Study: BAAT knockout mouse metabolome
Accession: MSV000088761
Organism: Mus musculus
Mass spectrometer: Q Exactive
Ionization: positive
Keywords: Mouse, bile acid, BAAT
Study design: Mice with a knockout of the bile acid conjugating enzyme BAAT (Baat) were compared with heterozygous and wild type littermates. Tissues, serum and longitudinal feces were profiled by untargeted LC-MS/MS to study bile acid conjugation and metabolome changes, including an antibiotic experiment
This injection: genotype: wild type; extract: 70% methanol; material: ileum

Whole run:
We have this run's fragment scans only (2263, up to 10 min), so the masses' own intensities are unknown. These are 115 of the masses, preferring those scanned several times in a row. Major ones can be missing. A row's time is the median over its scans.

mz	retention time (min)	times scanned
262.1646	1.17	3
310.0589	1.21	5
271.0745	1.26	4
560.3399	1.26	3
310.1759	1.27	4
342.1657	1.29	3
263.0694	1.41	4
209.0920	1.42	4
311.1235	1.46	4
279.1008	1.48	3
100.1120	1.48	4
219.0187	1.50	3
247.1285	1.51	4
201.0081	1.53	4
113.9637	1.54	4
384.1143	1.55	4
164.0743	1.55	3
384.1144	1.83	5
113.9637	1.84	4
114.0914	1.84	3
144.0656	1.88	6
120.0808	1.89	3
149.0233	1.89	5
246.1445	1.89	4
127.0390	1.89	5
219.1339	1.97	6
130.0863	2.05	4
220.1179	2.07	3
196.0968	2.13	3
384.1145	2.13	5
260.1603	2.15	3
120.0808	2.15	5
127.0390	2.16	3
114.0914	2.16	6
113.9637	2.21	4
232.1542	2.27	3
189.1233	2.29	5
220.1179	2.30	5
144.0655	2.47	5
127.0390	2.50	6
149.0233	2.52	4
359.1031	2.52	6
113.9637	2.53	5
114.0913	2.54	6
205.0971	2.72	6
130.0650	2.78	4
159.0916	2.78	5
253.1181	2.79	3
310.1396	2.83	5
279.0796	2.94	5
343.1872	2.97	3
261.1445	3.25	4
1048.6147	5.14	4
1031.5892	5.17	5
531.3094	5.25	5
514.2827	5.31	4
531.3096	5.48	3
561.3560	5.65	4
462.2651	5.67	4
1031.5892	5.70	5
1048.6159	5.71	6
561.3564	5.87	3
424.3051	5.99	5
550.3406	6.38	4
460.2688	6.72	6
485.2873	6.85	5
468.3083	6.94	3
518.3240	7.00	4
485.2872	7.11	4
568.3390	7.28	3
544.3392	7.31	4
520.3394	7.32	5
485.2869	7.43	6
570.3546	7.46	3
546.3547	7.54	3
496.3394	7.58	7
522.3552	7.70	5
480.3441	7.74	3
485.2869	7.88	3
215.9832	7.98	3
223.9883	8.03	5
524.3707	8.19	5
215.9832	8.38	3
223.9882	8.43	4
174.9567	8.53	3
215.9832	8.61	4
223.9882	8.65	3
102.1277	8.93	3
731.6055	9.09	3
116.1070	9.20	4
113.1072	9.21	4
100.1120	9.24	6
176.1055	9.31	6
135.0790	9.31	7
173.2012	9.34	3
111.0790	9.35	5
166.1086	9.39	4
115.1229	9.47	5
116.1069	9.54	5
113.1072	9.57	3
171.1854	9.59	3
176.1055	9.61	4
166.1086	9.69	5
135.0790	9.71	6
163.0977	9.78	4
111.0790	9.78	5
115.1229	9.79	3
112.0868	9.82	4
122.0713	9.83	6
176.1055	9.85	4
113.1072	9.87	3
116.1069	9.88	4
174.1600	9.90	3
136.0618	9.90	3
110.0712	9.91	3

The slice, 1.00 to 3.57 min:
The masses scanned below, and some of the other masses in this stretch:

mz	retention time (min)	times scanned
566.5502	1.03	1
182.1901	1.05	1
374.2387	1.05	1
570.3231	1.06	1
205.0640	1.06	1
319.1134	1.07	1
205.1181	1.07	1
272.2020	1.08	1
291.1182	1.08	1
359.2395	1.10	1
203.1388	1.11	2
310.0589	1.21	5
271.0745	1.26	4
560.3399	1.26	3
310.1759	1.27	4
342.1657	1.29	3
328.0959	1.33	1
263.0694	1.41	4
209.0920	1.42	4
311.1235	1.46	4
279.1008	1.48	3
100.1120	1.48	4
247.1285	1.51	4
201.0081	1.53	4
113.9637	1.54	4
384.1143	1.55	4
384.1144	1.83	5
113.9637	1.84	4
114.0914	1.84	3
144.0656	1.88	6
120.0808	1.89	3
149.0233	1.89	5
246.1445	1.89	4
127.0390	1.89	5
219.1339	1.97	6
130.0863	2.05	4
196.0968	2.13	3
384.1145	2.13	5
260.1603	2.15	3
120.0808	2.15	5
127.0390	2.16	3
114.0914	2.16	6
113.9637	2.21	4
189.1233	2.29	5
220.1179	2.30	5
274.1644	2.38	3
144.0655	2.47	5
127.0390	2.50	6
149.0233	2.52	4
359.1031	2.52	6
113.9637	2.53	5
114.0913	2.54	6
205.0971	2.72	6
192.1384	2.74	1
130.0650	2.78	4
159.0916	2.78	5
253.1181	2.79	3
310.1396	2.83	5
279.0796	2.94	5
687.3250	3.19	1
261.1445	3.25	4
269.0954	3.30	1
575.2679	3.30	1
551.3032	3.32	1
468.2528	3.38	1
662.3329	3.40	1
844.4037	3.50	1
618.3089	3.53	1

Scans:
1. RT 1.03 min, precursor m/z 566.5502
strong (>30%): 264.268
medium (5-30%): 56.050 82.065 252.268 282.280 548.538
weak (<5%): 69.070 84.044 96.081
Cer 18:1;O2/18:0, C36H71NO3, [M+H]+; ceramide by its class-specific fragments.
Fragment ions:
  548.538 C36H70NO2+
  282.280 C18H36NO+
  264.268 C18H34N+
  252.268 C17H34N+
  96.081 C6H10N+
  84.044 C4H6NO+
  82.065 C5H8N+
  69.070 C5H9+
  56.050 C3H6N+

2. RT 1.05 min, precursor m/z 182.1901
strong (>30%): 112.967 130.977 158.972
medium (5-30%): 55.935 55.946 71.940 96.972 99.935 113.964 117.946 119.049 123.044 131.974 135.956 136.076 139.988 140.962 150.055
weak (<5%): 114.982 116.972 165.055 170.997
Best ion formula, uncertain: C12H24N+. Much of the strong signal is not assigned to this ion.

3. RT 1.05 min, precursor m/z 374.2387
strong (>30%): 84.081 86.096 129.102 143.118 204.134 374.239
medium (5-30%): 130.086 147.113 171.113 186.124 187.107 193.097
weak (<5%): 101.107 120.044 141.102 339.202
C16H32N5O5+; most likely C16H31N5O5 as [M+H]+. No structure assigned. Likely class: Polypeptides.
Fragment ions:
  374.239 C16H32N5O5+ precursor
  339.202 C16H27N4O4+
  204.134 C8H18N3O3+
  193.097 C10H13N2O2+
  187.107 C8H15N2O3+
  186.124 C8H16N3O2+
  171.113 C8H15N2O2+
  147.113 C6H15N2O2+
  143.118 C7H15N2O+
  141.102 C7H13N2O+
  130.086 C6H12NO2+
  129.102 C6H13N2O+
  120.044 C7H6NO+
  101.107 C5H13N2+
  86.096 C5H12N+
  84.081 C5H10N+
Structure candidates for C16H31N5O5 [M+H]+, most likely first:
  0.19 CC(C)CC(NC(=O)CN)C(=O)NCC(=O)NC(CCCCN)C(=O)O (in silico)
  0.81 not listed

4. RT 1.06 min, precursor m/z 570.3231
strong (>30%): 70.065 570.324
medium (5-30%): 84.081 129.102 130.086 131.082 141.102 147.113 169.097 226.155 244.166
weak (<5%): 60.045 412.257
C25H44N7O8+; most likely C25H43N7O8 as [M+H]+. No structure assigned. Likely class: Polypeptides.
Fragment ions:
  570.324 C25H44N7O8+ precursor
  244.166 C11H22N3O3+
  226.155 C11H20N3O2+
  169.097 C8H13N2O2+
  147.113 C6H15N2O2+
  141.102 C7H13N2O+
  131.082 C5H11N2O2+
  130.086 C6H12NO2+
  129.102 C6H13N2O+
  84.081 C5H10N+
  70.065 C4H8N+
  60.045 C2H6NO+
Structure candidates for C25H43N7O8 [M+H]+, most likely first:
  0.14 CC(NC(=O)C(N)CO)C(=O)N1CCCC1C(=O)NC(C)C(=O)N1CCCC1C(=O)NC(CCCCN)C(=O)O (in silico)
  0.86 not listed

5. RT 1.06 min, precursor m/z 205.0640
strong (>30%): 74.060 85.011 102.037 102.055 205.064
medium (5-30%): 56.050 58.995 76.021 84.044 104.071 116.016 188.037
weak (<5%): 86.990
Ion formula C7H13N2O3S+; adduct and structure open. Likely class: Carboxylic acids and derivatives.
Fragment ions:
  205.064 C7H13N2O3S+ precursor
  188.037 C7H10NO3S+
  116.016 C4H6NOS+
  104.071 C4H10NO2+
  102.055 C4H8NO2+
  102.037 C4H8NS+
  86.990 C3H3OS+
  85.011 C4H5S+
  84.044 C4H6NO+
  76.021 C2H6NS+
  74.060 C3H8NO+
  58.995 C2H3S+
  56.050 C3H6N+
Structure candidates, most likely first:
  0.06 Cys-Thr, CC(O)C(NC(=O)C(N)CS)C(=O)O as [M+H-H2O]+
  0.05 2-[(2-methyl-1,3-thiazolidine-4-carbonyl)amino]acetic acid, CC1NC(C(=O)NCC(=O)O)CS1 as [M+H]+
  0.89 not listed

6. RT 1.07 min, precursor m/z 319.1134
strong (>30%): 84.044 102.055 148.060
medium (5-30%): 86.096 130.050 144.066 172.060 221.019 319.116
Ion formula C12H19N2O8+; adduct and structure open. Likely class: Carboxylic acids and derivatives.
Fragment ions:
  319.116 C12H19N2O8+ precursor
  221.019 C9H5N2O5+
  172.060 C7H10NO4+
  148.060 C5H10NO4+
  144.066 C6H10NO3+
  130.050 C5H8NO3+
  102.055 C4H8NO2+
  86.096 C5H12N+
  84.044 C4H6NO+

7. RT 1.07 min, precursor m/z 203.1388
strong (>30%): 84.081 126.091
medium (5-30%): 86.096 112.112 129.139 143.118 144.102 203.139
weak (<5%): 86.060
Ion formula C9H19N2O3+; adduct and structure open.
Fragment ions:
  203.139 C9H19N2O3+ precursor
  144.102 C7H14NO2+
  143.118 C7H15N2O+
  129.139 C7H17N2+
  126.091 C7H12NO+
  112.112 C7H14N+
  86.096 C5H12N+
  86.060 C4H8NO+
  84.081 C5H10N+

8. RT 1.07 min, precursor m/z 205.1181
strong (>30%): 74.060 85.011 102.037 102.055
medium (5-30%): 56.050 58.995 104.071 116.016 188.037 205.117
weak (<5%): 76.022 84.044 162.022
Best ion formula, uncertain: C8H17N2O4+. Much of the strong signal is not assigned to this ion.

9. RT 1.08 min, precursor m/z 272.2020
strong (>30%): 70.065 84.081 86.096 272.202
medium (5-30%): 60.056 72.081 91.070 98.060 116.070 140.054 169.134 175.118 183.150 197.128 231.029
Fragments with one fitting formula: 98.060 C5H8NO+, 86.096 C5H12N+, 84.081 C5H10N+, 72.081 C4H10N+, 70.065 C4H8N+. Possible markers: 86.096 (leucine or isoleucine immonium), 84.081 (lysine or pipecolate immonium), 70.065 (proline immonium).

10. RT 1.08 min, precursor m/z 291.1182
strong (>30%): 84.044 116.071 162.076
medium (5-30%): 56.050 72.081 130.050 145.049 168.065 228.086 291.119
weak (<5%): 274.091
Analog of .gamma.-Glutamyl-L-glutamic Acid (NC(CCC(=O)NC(CCC(=O)O)C(=O)O)C(=O)O); mass difference +14.0157, +CH2. That gives C11H18N2O7 ([M+H]+). Reads as one more CH2 (methylated form or homolog). The formula is firmer than the structure.
Fragment ions:
  291.119 C11H19N2O7+ precursor
  274.091 C11H16NO7+
  228.086 C10H14NO5+
  168.065 C8H10NO3+
  162.076 C6H12NO4+
  145.049 C6H9O4+
  130.050 C5H8NO3+
  116.071 C5H10NO2+
  84.044 C4H6NO+
  56.050 C3H6N+

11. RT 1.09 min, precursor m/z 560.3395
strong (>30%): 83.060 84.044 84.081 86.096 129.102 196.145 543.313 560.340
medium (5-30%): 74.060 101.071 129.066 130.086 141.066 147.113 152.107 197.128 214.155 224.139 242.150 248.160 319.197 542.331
C24H46N7O8+; most likely C24H45N7O8 as [M+H]+. No structure assigned. Likely class: Carboxylic acids and derivatives.
Fragment ions:
  560.340 C24H46N7O8+ precursor
  543.313 C24H43N6O8+
  542.331 C24H44N7O7+
  319.197 C13H27N4O5+
  248.160 C10H22N3O4+
  242.150 C11H20N3O3+
  224.139 C11H18N3O2+
  214.155 C10H20N3O2+
  197.128 C10H17N2O2+
  196.145 C10H18N3O+
  152.107 C9H14NO+
  147.113 C6H15N2O2+
  141.066 C6H9N2O2+
  130.086 C6H12NO2+
  129.102 C6H13N2O+
  129.066 C5H9N2O2+
  101.071 C4H9N2O+
  86.096 C5H12N+
  84.081 C5H10N+
  84.044 C4H6NO+
  83.060 C4H7N2+
  74.060 C3H8NO+
Structure candidates for C24H45N7O8 [M+H]+, most likely first:
  0.15 CC(C)CC(NC(=O)C(N)CCC(N)=O)C(=O)NC(C)C(=O)NC(C(=O)NC(CCCCN)C(=O)O)C(C)O (in silico)
  0.85 not listed

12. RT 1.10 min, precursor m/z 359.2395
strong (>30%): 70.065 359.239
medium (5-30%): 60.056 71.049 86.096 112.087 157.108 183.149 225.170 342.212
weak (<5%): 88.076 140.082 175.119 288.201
C15H31N6O4+; most likely C15H30N6O4 as [M+H]+. No structure assigned. Likely class: Polypeptides.
Fragment ions:
  359.239 C15H31N6O4+ precursor
  342.212 C15H28N5O4+
  225.170 C11H21N4O+
  183.149 C10H19N2O+
  175.119 C6H15N4O2+
  157.108 C6H13N4O+
  140.082 C6H10N3O+
  112.087 C5H10N3+
  88.076 C4H10NO+
  86.096 C5H12N+
  71.049 C4H7O+
  70.065 C4H8N+
Structure candidates for C15H30N6O4 [M+H]+, most likely first:
  0.16 Arg-Leu-Ala, CC(C)CC(NC(=O)C(N)CCCN=C(N)N)C(=O)NC(C)C(=O)O
  0.09 Arg-Ile-Ala, CCC(C)C(NC(=O)C(N)CCCN=C(N)N)C(=O)NC(C)C(=O)O
  0.75 not listed

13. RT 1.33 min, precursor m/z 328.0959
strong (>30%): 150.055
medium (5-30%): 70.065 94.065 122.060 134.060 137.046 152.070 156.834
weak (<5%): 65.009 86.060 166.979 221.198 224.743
Ranked ion formulas (unconfirmed): C13H18N3O5S+, score 0.49; C16H15ClN5O+, score 0.37; C21H14NO3+, score 0.14. Fragments with one fitting formula: 152.070 C8H10NO2+, 137.046 C5H5N4O+, 122.060 C7H8NO+, 94.065 C6H8N+, 70.065 C4H8N+.

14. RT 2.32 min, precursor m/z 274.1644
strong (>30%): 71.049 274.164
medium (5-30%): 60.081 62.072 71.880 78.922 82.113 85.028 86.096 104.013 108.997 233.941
A weak lead: CAR 6:1;O, C13H23NO5, [M+H]+. A better scan would help confirm this.
Fragment ions:
  274.164 C13H24NO5+ precursor
  86.096 C5H12N+
  85.028 C4H5O2+
  71.049 C4H7O+
  60.081 C3H10N+

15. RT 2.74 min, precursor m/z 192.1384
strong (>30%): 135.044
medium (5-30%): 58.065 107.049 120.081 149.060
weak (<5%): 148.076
Fragments with one fitting formula: 120.081 C8H10N+, 107.049 C7H7O+, 58.065 C3H8N+.

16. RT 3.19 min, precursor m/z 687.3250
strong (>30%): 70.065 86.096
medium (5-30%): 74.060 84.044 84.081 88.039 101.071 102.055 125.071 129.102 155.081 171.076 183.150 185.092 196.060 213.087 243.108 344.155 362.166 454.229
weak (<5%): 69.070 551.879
Fragments with one fitting formula: 171.076 C7H11N2O3+, 155.081 C7H11N2O2+, 129.102 C6H13N2O+, 125.071 C6H9N2O+, 102.055 C4H8NO2+, 101.071 C4H9N2O+, 88.039 C3H6NO2+, 86.096 C5H12N+, 84.081 C5H10N+, 84.044 C4H6NO+, 74.060 C3H8NO+, 70.065 C4H8N+. Possible markers: 86.096 (leucine or isoleucine immonium), 84.044 (glutamate or glutamine fragment), 70.065 (proline immonium).

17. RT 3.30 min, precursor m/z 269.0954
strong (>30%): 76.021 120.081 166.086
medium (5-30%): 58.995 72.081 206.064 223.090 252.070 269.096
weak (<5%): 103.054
Likely Cysteinyl-phenylalanine, NC(CS)C(=O)NC(Cc1ccccc1)C(=O)O or a close isomer (C12H16N2O3S, [M+H]+). Likely class: Carboxylic acids and derivatives.
Fragment ions:
  269.096 C12H17N2O3S+ precursor
  223.090 C11H15N2OS+
  206.064 C11H12NOS+
  166.086 C9H12NO2+
  120.081 C8H10N+
  103.054 C8H7+
  76.021 C2H6NS+
  72.081 C4H10N+
  58.995 C2H3S+

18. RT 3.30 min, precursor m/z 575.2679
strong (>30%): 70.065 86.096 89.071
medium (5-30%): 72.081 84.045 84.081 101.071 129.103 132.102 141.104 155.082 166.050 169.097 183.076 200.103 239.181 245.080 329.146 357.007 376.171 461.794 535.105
Best ion formula, uncertain: C23H39N6O11+.
Fragment ions:
  376.171 C15H26N3O8+
  329.146 C13H21N4O6+
  245.080 C14H13O4+
  200.103 C8H14N3O3+
  183.076 C8H11N2O3+
  169.097 C8H13N2O2+
  166.050 C8H8NO3+
  155.082 C7H11N2O2+
  132.102 C6H14NO2+
  129.103 C6H13N2O+
  101.071 C4H9N2O+
  89.071 C3H9N2O+
  86.096 C5H12N+
  84.081 C5H10N+
  84.045 C4H6NO+
  72.081 C4H10N+
  70.065 C4H8N+

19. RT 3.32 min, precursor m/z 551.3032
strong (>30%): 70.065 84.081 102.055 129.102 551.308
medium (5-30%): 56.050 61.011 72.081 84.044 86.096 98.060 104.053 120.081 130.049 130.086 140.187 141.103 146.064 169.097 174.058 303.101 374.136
Fragments with one fitting formula: 169.097 C8H13N2O2+, 141.103 C7H13N2O+, 130.086 C6H12NO2+, 130.049 C5H8NO3+, 129.102 C6H13N2O+, 120.081 C8H10N+, 102.055 C4H8NO2+, 98.060 C5H8NO+, 86.096 C5H12N+, 84.081 C5H10N+, 84.044 C4H6NO+, 72.081 C4H10N+, 70.065 C4H8N+, 56.050 C3H6N+. Possible markers: 120.081 (phenylalanine immonium), 84.081 (lysine or pipecolate immonium), 84.044 (glutamate or glutamine fragment).

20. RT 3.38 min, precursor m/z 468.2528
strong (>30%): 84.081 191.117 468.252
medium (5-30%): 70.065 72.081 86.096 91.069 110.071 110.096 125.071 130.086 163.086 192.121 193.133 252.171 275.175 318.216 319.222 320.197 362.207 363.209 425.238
Ranked ion formulas (unconfirmed): C23H38N3O5S+, score 0.18. Fragments with one fitting formula: 130.086 C6H12NO2+, 125.071 C6H9N2O+, 110.096 C7H12N+, 110.071 C5H8N3+, 86.096 C5H12N+, 84.081 C5H10N+, 72.081 C4H10N+, 70.065 C4H8N+. Possible markers: 86.096 (leucine or isoleucine immonium), 84.081 (lysine or pipecolate immonium), 70.065 (proline immonium).

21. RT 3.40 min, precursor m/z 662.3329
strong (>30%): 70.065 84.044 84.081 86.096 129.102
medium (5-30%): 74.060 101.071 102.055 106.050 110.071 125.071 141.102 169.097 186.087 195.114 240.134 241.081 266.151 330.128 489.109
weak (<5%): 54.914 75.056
Best ion formula, uncertain: C27H48N7O12+. A better scan would help confirm this.
Fragment ions:
  241.081 C10H13N2O5+
  240.134 C11H18N3O3+
  186.087 C7H12N3O3+
  169.097 C8H13N2O2+
  141.102 C7H13N2O+
  129.102 C6H13N2O+
  125.071 C6H9N2O+
  110.071 C5H8N3+
  106.050 C3H8NO3+
  102.055 C4H8NO2+
  101.071 C4H9N2O+
  86.096 C5H12N+
  84.081 C5H10N+
  84.044 C4H6NO+
  75.056 C2H7N2O+
  74.060 C3H8NO+
  70.065 C4H8N+
Structure candidates for C27H47N7O12 [M+H]+, most likely first:
  0.12 CC(C)C(NC(=O)C(CCC(=O)O)NC(=O)C(NC(=O)C(NC(=O)C(NC(=O)C(N)CC(N)=O)C(C)C)C(C)O)C(C)O)C(=O)O (in silico)
  0.88 not listed

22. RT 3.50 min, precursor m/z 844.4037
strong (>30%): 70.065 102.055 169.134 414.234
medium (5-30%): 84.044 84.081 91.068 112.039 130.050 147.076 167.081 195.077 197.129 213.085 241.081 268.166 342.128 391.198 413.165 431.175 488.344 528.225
C35H58N9O15+; most likely C35H57N9O15 as [M+H]+. No structure assigned.
Fragment ions:
  528.225 C17H34N7O12+
  268.166 C13H22N3O3+
  241.081 C10H13N2O5+
  213.085 C7H11N5O3+•
  197.129 C10H17N2O2+
  195.077 C9H11N2O3+
  169.134 C9H17N2O+
  167.081 C8H11N2O2+
  147.076 C5H11N2O3+
  130.050 C5H8NO3+
  112.039 C5H6NO2+
  102.055 C4H8NO2+
  84.081 C5H10N+
  84.044 C4H6NO+
  70.065 C4H8N+

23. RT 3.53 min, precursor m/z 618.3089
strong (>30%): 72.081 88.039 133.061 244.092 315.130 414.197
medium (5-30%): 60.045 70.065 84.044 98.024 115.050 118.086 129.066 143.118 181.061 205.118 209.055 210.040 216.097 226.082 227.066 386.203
C25H44N7O11+; most likely C25H43N7O11 as [M+H]+. No structure assigned. Likely class: Carboxylic acids and derivatives.
Fragment ions:
  244.092 C9H14N3O5+
  227.066 C9H11N2O5+
  226.082 C9H12N3O4+
  216.097 C8H14N3O4+
  209.055 C9H9N2O4+
  205.118 C8H17N2O4+
  181.061 C8H9N2O3+
  143.118 C7H15N2O+
  133.061 C4H9N2O3+
  129.066 C5H9N2O2+
  118.086 C5H12NO2+
  115.050 C4H7N2O2+
  98.024 C4H4NO2+
  88.039 C3H6NO2+
  84.044 C4H6NO+
  72.081 C4H10N+
  70.065 C4H8N+
  60.045 C2H6NO+
Structure candidates for C25H43N7O11 [M+H]+, most likely first:
  0.15 CC(NC(=O)C(CCC(N)=O)NC(=O)C(N)CC(=O)O)C(=O)NC(C(=O)NC(CO)C(=O)NC(C(=O)O)C(C)C)C(C)C (in silico)
  0.85 not listed

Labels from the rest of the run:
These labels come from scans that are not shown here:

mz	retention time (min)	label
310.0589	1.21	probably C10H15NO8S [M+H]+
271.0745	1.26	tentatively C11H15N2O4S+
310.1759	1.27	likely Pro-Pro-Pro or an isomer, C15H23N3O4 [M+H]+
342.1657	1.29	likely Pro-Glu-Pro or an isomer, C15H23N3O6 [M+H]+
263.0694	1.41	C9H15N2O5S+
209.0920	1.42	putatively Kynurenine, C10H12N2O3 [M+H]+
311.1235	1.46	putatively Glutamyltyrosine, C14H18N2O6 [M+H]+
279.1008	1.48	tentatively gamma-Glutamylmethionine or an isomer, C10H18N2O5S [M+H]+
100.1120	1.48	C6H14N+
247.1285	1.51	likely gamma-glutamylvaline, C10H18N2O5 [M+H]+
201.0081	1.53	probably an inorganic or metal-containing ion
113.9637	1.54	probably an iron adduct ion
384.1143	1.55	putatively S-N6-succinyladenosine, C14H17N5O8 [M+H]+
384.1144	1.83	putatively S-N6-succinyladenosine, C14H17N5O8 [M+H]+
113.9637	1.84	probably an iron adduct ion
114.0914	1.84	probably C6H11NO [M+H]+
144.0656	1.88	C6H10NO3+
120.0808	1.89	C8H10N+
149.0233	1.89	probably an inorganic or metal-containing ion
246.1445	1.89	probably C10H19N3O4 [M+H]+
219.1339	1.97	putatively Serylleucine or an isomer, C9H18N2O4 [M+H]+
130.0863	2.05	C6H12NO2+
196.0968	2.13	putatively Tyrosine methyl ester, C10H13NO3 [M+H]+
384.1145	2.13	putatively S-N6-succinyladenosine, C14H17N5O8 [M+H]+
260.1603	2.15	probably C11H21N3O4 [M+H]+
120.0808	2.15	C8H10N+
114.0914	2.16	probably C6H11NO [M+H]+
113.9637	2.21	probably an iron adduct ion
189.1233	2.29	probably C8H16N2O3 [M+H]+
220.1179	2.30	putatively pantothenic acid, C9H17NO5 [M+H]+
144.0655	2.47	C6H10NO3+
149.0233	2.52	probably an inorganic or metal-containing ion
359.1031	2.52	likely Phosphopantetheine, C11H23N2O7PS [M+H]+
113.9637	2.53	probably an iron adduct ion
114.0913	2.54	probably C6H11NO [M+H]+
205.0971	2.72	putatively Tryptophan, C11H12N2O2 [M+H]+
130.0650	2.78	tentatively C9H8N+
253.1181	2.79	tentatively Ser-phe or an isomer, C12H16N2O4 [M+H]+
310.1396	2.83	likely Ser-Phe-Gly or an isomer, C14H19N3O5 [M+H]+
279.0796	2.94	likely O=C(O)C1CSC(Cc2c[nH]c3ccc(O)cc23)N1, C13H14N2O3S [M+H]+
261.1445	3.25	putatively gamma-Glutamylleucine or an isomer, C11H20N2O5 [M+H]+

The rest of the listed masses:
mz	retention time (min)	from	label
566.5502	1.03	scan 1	Cer 18:1;O2/18:0, C36H71NO3 [M+H]+
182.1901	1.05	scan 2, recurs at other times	tentatively C12H24N+ (the spectrum may be mixed) (perhaps background, or a peak's tail)
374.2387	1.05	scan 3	probably C16H31N5O5 [M+H]+
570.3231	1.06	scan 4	probably C25H43N7O8 [M+H]+
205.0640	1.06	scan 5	C7H13N2O3S+
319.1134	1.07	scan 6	C12H19N2O8+
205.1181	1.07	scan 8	tentatively C8H17N2O4+ (the spectrum may be mixed)
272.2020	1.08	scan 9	unknown
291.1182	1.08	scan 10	probably C11H18N2O7 [M+H]+
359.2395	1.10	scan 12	probably C15H30N6O4 [M+H]+
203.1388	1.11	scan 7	C9H19N2O3+
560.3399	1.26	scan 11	probably C24H45N7O8 [M+H]+
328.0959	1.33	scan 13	unknown
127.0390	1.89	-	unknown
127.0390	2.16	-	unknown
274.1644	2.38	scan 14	tentatively CAR 6:1;O, C13H23NO5 [M+H]+
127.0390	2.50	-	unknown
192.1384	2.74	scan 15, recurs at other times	unknown (perhaps background, or a peak's tail)
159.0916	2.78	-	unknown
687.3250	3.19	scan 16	unknown
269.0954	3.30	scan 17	likely Cysteinyl-phenylalanine or an isomer, C12H16N2O3S [M+H]+
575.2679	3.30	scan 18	tentatively C23H39N6O11+
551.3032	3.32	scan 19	unknown
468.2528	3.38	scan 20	unknown
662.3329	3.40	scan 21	tentatively C27H48N7O12+
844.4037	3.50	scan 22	probably C35H57N9O15 [M+H]+
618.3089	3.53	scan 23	probably C25H43N7O11 [M+H]+